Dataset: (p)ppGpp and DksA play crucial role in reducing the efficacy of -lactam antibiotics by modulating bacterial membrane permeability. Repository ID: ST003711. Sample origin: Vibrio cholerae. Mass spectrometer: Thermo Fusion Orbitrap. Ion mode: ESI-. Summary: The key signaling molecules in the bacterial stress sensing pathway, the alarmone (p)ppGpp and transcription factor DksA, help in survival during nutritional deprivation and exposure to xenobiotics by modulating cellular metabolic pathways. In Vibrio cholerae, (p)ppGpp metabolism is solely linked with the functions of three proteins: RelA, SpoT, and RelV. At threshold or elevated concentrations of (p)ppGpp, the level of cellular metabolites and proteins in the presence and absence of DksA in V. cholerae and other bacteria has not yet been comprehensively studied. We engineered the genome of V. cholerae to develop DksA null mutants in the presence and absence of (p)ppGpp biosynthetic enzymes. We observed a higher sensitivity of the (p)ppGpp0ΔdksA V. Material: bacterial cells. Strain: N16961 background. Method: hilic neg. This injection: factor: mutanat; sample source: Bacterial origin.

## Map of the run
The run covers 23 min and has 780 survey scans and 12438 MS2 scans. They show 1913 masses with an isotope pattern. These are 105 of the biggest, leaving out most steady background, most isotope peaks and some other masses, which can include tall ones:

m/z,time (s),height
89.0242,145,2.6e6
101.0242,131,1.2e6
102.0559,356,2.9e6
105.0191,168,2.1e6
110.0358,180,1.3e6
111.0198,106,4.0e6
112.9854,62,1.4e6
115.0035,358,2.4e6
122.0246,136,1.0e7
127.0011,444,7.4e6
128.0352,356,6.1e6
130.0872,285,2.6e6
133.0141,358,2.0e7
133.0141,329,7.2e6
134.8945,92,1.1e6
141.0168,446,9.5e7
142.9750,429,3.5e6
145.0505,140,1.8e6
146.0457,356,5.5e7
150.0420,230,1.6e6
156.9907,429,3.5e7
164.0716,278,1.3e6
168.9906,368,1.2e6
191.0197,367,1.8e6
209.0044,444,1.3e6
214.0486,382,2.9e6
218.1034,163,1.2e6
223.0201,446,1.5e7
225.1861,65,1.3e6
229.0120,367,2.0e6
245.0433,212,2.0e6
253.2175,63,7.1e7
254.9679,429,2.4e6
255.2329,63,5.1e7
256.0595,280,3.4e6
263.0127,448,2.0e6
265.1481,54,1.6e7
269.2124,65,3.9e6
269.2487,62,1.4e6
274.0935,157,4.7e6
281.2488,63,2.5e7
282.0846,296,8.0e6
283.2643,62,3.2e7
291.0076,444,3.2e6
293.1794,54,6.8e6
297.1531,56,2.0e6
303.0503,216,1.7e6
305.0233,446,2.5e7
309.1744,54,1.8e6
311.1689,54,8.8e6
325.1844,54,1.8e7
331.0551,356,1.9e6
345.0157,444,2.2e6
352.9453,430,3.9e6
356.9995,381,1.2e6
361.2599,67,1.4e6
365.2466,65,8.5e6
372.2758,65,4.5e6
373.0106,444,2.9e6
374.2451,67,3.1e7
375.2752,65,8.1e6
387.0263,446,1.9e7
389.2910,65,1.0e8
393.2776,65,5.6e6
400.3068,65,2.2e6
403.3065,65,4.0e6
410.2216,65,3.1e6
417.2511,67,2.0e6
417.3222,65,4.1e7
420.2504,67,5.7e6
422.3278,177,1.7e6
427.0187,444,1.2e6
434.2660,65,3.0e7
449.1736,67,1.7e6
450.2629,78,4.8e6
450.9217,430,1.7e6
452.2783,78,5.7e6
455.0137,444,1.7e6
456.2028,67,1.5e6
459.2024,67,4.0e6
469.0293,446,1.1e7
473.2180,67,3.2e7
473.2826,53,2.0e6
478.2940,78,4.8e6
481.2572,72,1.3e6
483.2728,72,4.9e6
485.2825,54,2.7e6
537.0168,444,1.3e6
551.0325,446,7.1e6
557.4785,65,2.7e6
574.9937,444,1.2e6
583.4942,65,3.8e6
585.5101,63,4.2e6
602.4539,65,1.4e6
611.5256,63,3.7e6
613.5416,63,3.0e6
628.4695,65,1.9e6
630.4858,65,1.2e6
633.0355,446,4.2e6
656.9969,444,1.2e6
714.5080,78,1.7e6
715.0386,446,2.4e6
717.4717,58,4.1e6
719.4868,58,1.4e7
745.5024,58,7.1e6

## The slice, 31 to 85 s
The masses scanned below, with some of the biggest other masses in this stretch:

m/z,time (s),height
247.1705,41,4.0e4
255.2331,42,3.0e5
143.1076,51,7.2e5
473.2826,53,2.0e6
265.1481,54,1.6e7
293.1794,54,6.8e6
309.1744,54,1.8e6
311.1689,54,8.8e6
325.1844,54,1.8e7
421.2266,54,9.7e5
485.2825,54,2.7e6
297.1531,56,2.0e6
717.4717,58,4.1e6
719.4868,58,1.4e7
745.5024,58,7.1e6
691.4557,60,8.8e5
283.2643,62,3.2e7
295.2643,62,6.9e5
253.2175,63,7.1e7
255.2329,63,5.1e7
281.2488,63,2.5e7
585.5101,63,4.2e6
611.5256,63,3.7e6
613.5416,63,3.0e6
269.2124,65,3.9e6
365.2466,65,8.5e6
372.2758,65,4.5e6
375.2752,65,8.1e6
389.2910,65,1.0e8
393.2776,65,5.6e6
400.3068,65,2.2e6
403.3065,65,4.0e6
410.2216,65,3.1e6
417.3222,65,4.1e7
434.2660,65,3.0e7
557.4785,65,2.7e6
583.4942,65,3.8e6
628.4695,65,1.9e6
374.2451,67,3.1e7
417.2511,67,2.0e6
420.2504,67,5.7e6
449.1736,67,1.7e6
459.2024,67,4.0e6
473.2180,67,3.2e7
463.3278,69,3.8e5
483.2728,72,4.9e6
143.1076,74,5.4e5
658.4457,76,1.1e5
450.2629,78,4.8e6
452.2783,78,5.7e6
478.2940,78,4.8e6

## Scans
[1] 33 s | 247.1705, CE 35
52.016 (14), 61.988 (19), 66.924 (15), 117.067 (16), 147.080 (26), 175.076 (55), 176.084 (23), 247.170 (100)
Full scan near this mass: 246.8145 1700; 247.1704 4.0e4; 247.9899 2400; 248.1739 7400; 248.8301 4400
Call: Composition C16H23O2-; not identified further.
Peak formulas, by exact mass:
  147.080: C10H11O-
  175.076: C11H11O2- loss of C5H12
  176.084: C11H12O2-•
  247.170: precursor

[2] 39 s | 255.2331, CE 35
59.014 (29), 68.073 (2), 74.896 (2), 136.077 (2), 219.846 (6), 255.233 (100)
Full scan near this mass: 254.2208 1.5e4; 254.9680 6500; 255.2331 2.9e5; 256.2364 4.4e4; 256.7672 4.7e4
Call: Composition C16H31O2-; not identified further.
Candidates for C16H32O2 [M-H]-, with the chance of each:
  tetradecan-2-yl acetate, CCCCCCCCCCCCC(C)OC(C)=O: 0.09
  Tetradecyl acetate, CCCCCCCCCCCCCCOC(C)=O: 0.06
  tetradecan-6-yl acetate, CCCCCCCCC(CCCCC)OC(C)=O: 0.06
  tetradecan-7-yl acetate, CCCCCCCC(CCCCCC)OC(C)=O: 0.05
  something else: 0.74
Peak formulas, by exact mass:
  59.014: C2H3O2-
  255.233: precursor

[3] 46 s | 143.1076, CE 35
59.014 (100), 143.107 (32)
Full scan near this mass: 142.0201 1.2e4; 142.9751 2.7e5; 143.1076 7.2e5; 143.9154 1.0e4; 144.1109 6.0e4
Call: Ion C8H15O2-, likely [M-H]- of C8H16O2; structure open.
Candidates for C8H16O2 [M-H]-, with the chance of each:
  Hexyl acetate, CCCCCCOC(C)=O: 0.25
  something else: 0.75
Peak formulas, by exact mass:
  59.014: C2H3O2- loss of C6H12
  143.107: precursor

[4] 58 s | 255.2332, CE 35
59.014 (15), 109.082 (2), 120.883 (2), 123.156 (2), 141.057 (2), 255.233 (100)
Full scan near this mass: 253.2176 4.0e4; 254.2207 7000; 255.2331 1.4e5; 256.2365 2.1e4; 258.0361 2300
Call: Composition C16H31O2-; not identified further. May be an in-source fragment.
Peak formulas, by exact mass:
  59.014: C2H3O2-
  255.233: precursor

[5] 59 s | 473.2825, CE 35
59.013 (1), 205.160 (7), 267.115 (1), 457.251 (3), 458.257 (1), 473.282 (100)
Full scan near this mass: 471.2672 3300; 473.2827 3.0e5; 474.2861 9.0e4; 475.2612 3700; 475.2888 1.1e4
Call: Ion C28H42O4P-, likely [M-H]- of C28H43O4P; structure open.
Candidates for C28H43O4P [M-H]-, with the chance of each:
  bis(2,4-ditert-butylphenyl) hydrogen phosphate, CC(C)(C)c1ccc(OP(=O)(O)Oc2ccc(C(C)(C)C)cc2C(C)(C)C)c(C(C)(C)C)c1: 0.44
  bis(3,5-ditert-butyl-4-hydroxyphenyl)phosphinic acid, CC(C)(C)c1cc(P(=O)(O)c2cc(C(C)(C)C)c(O)c(C(C)(C)C)c2)cc(C(C)(C)C)c1O: 0.11
  bis(3,5-ditert-butylphenyl) hydrogen phosphate, CC(C)(C)c1cc(OP(=O)(O)Oc2cc(C(C)(C)C)cc(C(C)(C)C)c2)cc(C(C)(C)C)c1: 0.04
  something else: 0.41
Peak formulas, by exact mass:
  205.160: C14H21O-
  267.115: C14H20O3P-
  457.251: C27H38O4P- loss of CH4
  473.282: precursor

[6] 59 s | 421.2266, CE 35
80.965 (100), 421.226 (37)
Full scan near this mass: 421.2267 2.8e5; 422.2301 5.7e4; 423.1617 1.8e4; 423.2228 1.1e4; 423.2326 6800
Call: Ion C20H37O7S-, likely [M-H]- of C20H38O7S; structure open. Class: Fatty Acyls.
Peak formulas, by exact mass:
  80.965: HO3S-
  421.226: precursor

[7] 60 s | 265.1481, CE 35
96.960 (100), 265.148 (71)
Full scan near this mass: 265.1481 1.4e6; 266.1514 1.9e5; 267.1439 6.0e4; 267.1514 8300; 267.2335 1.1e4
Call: Dodecyl sulfate, CCCCCCCCCCCCOS(=O)(=O)O or a close isomer (C12H26O4S, [M-H]-). Class: Organic sulfuric acids and derivatives.
Peak formulas, by exact mass:
  96.960: HO4S-
  265.148: precursor

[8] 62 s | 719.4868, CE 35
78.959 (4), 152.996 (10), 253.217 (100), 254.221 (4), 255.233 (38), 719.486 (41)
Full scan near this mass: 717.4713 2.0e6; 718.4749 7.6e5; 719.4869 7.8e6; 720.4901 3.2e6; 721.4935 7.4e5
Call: Lipid: PG 16:0_16:1 (C38H73O10P, [M-H]-).
Peak formulas, by exact mass:
  152.996: C3H6O5P-
  253.217: C16H29O2-
  255.233: C16H31O2-
  719.486: precursor

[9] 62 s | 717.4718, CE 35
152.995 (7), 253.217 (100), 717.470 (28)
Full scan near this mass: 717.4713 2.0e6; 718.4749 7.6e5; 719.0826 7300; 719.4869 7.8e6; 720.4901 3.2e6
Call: PG 16:1_16:1, C38H71O10P, [M-H]-; phosphatidylglycerol (or its isomer BMP) by its class-specific fragments.
Peak formulas, by exact mass:
  152.995: C3H6O5P-
  253.217: C16H29O2-
  717.470: precursor

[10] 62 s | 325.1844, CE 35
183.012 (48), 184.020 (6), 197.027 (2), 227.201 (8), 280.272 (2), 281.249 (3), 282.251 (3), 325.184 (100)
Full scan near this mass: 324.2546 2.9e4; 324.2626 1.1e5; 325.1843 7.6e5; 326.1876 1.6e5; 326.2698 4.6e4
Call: Ion C18H29O3S-, likely [M-H]- of C18H30O3S; structure open. Class: Benzene and substituted derivatives.
Candidates for C18H30O3S [M-H]-, with the chance of each:
  4-dodecan-3-ylbenzenesulfonic acid, CCCCCCCCCC(CC)c1ccc(S(=O)(=O)O)cc1: 0.11
  4-dodecan-2-ylbenzenesulfonic acid, CCCCCCCCCCC(C)c1ccc(S(=O)(=O)O)cc1: 0.05
  4-dodecan-6-ylbenzenesulfonic acid, CCCCCCC(CCCCC)c1ccc(S(=O)(=O)O)cc1: 0.04
  Dodecylbenzenesulfonic acid, CCCCCCCCCCCCc1ccc(S(=O)(=O)O)cc1: 0.04
  something else: 0.76
Peak formulas, by exact mass:
  183.012: C8H7O3S-
  184.020: C8H8O3S-•
  197.027: C9H9O3S-
  227.201: C14H27O2- loss of C4H2OS
  325.184: precursor

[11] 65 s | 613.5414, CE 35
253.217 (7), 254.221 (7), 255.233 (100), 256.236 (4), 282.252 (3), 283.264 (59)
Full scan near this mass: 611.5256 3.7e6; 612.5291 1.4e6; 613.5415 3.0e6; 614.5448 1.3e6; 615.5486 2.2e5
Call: Composition C37H73O6-; not identified further.
Peak formulas, by exact mass:
  253.217: C16H29O2-
  255.233: C16H31O2-
  283.264: C18H35O2-

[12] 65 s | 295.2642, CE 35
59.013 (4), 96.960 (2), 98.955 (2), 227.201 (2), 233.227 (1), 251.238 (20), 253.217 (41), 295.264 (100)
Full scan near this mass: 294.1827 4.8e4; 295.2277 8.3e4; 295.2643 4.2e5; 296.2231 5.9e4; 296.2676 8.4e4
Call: Ion C19H35O2-, likely [M-H]- of C19H36O2; structure open.
Peak formulas, by exact mass:
  59.013: C2H3O2-
  227.201: C14H27O2- loss of C5H8
  251.238: C17H31O- loss of C2H4O
  253.217: C16H29O2- loss of C3H6
  295.264: precursor

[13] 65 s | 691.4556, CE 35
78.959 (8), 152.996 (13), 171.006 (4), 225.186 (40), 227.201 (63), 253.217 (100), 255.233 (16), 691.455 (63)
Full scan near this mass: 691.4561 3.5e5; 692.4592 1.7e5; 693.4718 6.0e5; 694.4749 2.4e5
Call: Level 3: PG 14:0_16:1 | C36H69O10P | [M-H]-.
Peak formulas, by exact mass:
  78.959: O3P-
  152.996: C3H6O5P-
  171.006: C3H8O6P-
  225.186: C14H25O2-
  227.201: C14H27O2-
  253.217: C16H29O2-
  255.233: C16H31O2-
  691.455: precursor

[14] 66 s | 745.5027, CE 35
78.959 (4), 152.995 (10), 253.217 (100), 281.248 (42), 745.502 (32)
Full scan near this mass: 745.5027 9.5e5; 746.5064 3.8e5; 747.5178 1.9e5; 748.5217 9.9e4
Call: phosphatidylglycerol (or its isomer BMP); PG 16:1_18:1; C40H75O10P; [M-H]-.
Peak formulas, by exact mass:
  78.959: O3P-
  152.995: C3H6O5P-
  253.217: C16H29O2-
  281.248: C18H33O2-
  745.502: precursor

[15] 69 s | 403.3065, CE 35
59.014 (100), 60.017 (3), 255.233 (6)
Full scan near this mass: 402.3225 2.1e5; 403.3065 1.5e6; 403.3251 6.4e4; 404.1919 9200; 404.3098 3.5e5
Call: Tentative composition C22H43O6-.
Peak formulas, by exact mass:
  59.014: C2H3O2-
  255.233: C16H31O2-

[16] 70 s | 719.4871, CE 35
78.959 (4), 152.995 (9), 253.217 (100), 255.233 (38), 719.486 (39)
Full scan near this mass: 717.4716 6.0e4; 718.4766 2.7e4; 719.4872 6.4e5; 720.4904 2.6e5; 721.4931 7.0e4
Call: [M-H]- of PG 16:0_16:1, C38H73O10P (rule-based lipid annotation).
Peak formulas, by exact mass:
  152.995: C3H6O5P-
  253.217: C16H29O2-
  255.233: C16H31O2-
  719.486: precursor

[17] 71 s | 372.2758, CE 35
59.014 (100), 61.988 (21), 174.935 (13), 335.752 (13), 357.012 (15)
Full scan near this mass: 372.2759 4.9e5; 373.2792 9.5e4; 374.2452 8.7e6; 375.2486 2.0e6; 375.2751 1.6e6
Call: Composition C20H38NO5-; not identified further.
Peak formulas, by exact mass:
  59.014: C2H3O2-

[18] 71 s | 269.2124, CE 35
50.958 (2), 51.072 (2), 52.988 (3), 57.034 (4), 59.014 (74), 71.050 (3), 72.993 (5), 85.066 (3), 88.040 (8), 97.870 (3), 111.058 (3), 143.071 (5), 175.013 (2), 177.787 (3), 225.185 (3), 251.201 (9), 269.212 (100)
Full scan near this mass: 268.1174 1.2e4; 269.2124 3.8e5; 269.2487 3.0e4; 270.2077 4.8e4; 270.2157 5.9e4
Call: Composition C16H29O3-; not identified further.
Peak formulas, by exact mass:
  57.034: C3H5O-
  59.014: C2H3O2-
  71.050: C4H7O-
  72.993: C2HO3-
  85.066: C5H9O-
  143.071: C7H11O3-
  251.201: C16H27O2- loss of H2O
  269.212: precursor

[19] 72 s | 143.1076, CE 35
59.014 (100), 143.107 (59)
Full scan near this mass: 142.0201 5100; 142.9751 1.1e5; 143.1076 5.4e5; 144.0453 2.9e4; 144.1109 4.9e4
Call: Ion C8H15O2-, likely [M-H]- of C8H16O2; structure open.
Candidates for C8H16O2 [M-H]-, with the chance of each:
  Hexyl acetate, CCCCCCOC(C)=O: 0.25
  something else: 0.75
Peak formulas, by exact mass:
  59.014: C2H3O2- loss of C6H12
  143.107: precursor

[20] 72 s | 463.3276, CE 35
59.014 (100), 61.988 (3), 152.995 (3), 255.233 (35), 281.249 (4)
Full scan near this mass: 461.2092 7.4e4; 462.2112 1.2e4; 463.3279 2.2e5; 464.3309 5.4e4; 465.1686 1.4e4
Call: Composition C24H47O8-; not identified further. Another ion of the same compound would help confirm this.
Peak formulas, by exact mass:
  59.014: C2H3O2-
  255.233: C16H31O2-

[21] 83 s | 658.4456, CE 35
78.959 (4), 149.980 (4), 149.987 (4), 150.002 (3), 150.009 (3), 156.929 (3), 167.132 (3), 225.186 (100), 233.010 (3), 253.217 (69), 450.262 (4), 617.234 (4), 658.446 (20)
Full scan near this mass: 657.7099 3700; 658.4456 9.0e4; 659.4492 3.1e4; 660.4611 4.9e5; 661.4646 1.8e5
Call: Ion C35H65NO8P-, likely [M-H]- of C35H66NO8P; structure open. Class: Glycerophospholipids.
Peak formulas, by exact mass:
  225.186: C14H25O2-
  253.217: C16H29O2-
  658.446: precursor

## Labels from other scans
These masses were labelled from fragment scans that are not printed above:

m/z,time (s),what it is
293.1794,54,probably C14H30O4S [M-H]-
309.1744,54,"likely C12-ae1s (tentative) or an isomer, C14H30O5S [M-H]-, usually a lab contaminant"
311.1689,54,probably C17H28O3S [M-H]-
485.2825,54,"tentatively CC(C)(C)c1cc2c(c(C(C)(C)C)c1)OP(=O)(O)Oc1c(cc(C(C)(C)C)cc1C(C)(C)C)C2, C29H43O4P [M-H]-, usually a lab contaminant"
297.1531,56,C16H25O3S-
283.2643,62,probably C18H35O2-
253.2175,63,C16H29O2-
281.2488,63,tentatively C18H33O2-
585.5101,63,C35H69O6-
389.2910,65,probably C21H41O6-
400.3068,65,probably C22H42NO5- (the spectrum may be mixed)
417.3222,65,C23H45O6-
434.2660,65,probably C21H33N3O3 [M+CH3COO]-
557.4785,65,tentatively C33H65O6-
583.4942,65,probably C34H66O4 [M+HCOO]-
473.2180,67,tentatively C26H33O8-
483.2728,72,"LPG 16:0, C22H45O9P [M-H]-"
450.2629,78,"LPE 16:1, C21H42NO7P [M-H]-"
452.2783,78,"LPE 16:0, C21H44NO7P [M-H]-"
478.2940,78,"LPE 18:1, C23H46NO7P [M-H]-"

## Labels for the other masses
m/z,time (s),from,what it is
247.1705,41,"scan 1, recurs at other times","C16H23O2- (perhaps background, or a peak's tail)"
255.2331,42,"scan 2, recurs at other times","C16H31O2- (perhaps background, or a peak's tail)"
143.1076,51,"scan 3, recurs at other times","probably C8H16O2 [M-H]- (perhaps background, or a peak's tail)"
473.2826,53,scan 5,probably C28H43O4P [M-H]-
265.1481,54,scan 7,"Dodecyl sulfate or an isomer, C12H26O4S [M-H]-, usually a lab contaminant"
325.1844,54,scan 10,probably C18H30O3S [M-H]-
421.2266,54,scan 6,probably C20H38O7S [M-H]-
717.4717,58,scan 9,"PG 16:1_16:1 or its isomer BMP, C38H71O10P [M-H]-"
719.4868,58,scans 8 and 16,"PG 16:0_16:1 or its isomer BMP, C38H73O10P [M-H]-"
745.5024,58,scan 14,"PG 16:1_18:1 or its isomer BMP, C40H75O10P [M-H]-"
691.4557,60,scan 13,"PG 14:0_16:1 or its isomer BMP, C36H69O10P [M-H]-"
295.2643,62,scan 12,probably C19H36O2 [M-H]-
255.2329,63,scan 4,C16H31O2-
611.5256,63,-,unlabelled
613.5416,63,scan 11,C37H73O6-
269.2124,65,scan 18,C16H29O3-
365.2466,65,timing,probably [M+Cl]- of the molecule that gives 389.2910 (C19H38O4)
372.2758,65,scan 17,C20H38NO5-
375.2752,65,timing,probably [M+HCOO]- of the molecule that gives 389.2910 (C19H38O4)
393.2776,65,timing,probably [M+Cl]- of the molecule that gives 417.3222 (C21H42O4)
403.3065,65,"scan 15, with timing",probably [M+HCOO]- of the molecule that gives 417.3222 (C21H42O4)
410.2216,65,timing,probably [M+Cl]- of the molecule that gives 434.2660 (C21H33N3O3)
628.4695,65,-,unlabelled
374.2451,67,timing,probably [M-H]- of the molecule that gives 434.2660 (C21H33N3O3)
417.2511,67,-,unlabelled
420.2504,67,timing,probably [M+HCOO]- of the molecule that gives 434.2660 (C21H33N3O3)
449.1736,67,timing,probably [M+Cl]- of the molecule that gives 473.2180 (tentatively C24H30O6)
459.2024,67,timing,probably [M+HCOO]- of the molecule that gives 473.2180 (tentatively C24H30O6)
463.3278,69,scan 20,probably C24H47O8-
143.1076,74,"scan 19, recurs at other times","probably C8H16O2 [M-H]- (perhaps background, or a peak's tail)"
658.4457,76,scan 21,probably C35H66NO8P [M-H]-

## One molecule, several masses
- At 65 s, 4 masses probably come from one molecule, C21H33N3O3: 434.2660 [M+CH3COO]-, 374.2451 [M-H]-, 420.2504 [M+HCOO]- and 410.2216 [M+Cl]-.
- At 65 s, 3 masses probably come from one molecule, C19H38O4: 389.2910 [M+CH3COO]-, 375.2752 [M+HCOO]- and 365.2466 [M+Cl]-.
- At 65 s, 3 masses probably come from one molecule, C21H42O4: 417.3222 [M+CH3COO]-, 403.3065 [M+HCOO]- and 393.2776 [M+Cl]-.
- At 67 s, 3 masses probably come from one molecule, C24H30O6: 473.2180 [M+CH3COO]-, 459.2024 [M+HCOO]- and 449.1736 [M+Cl]-.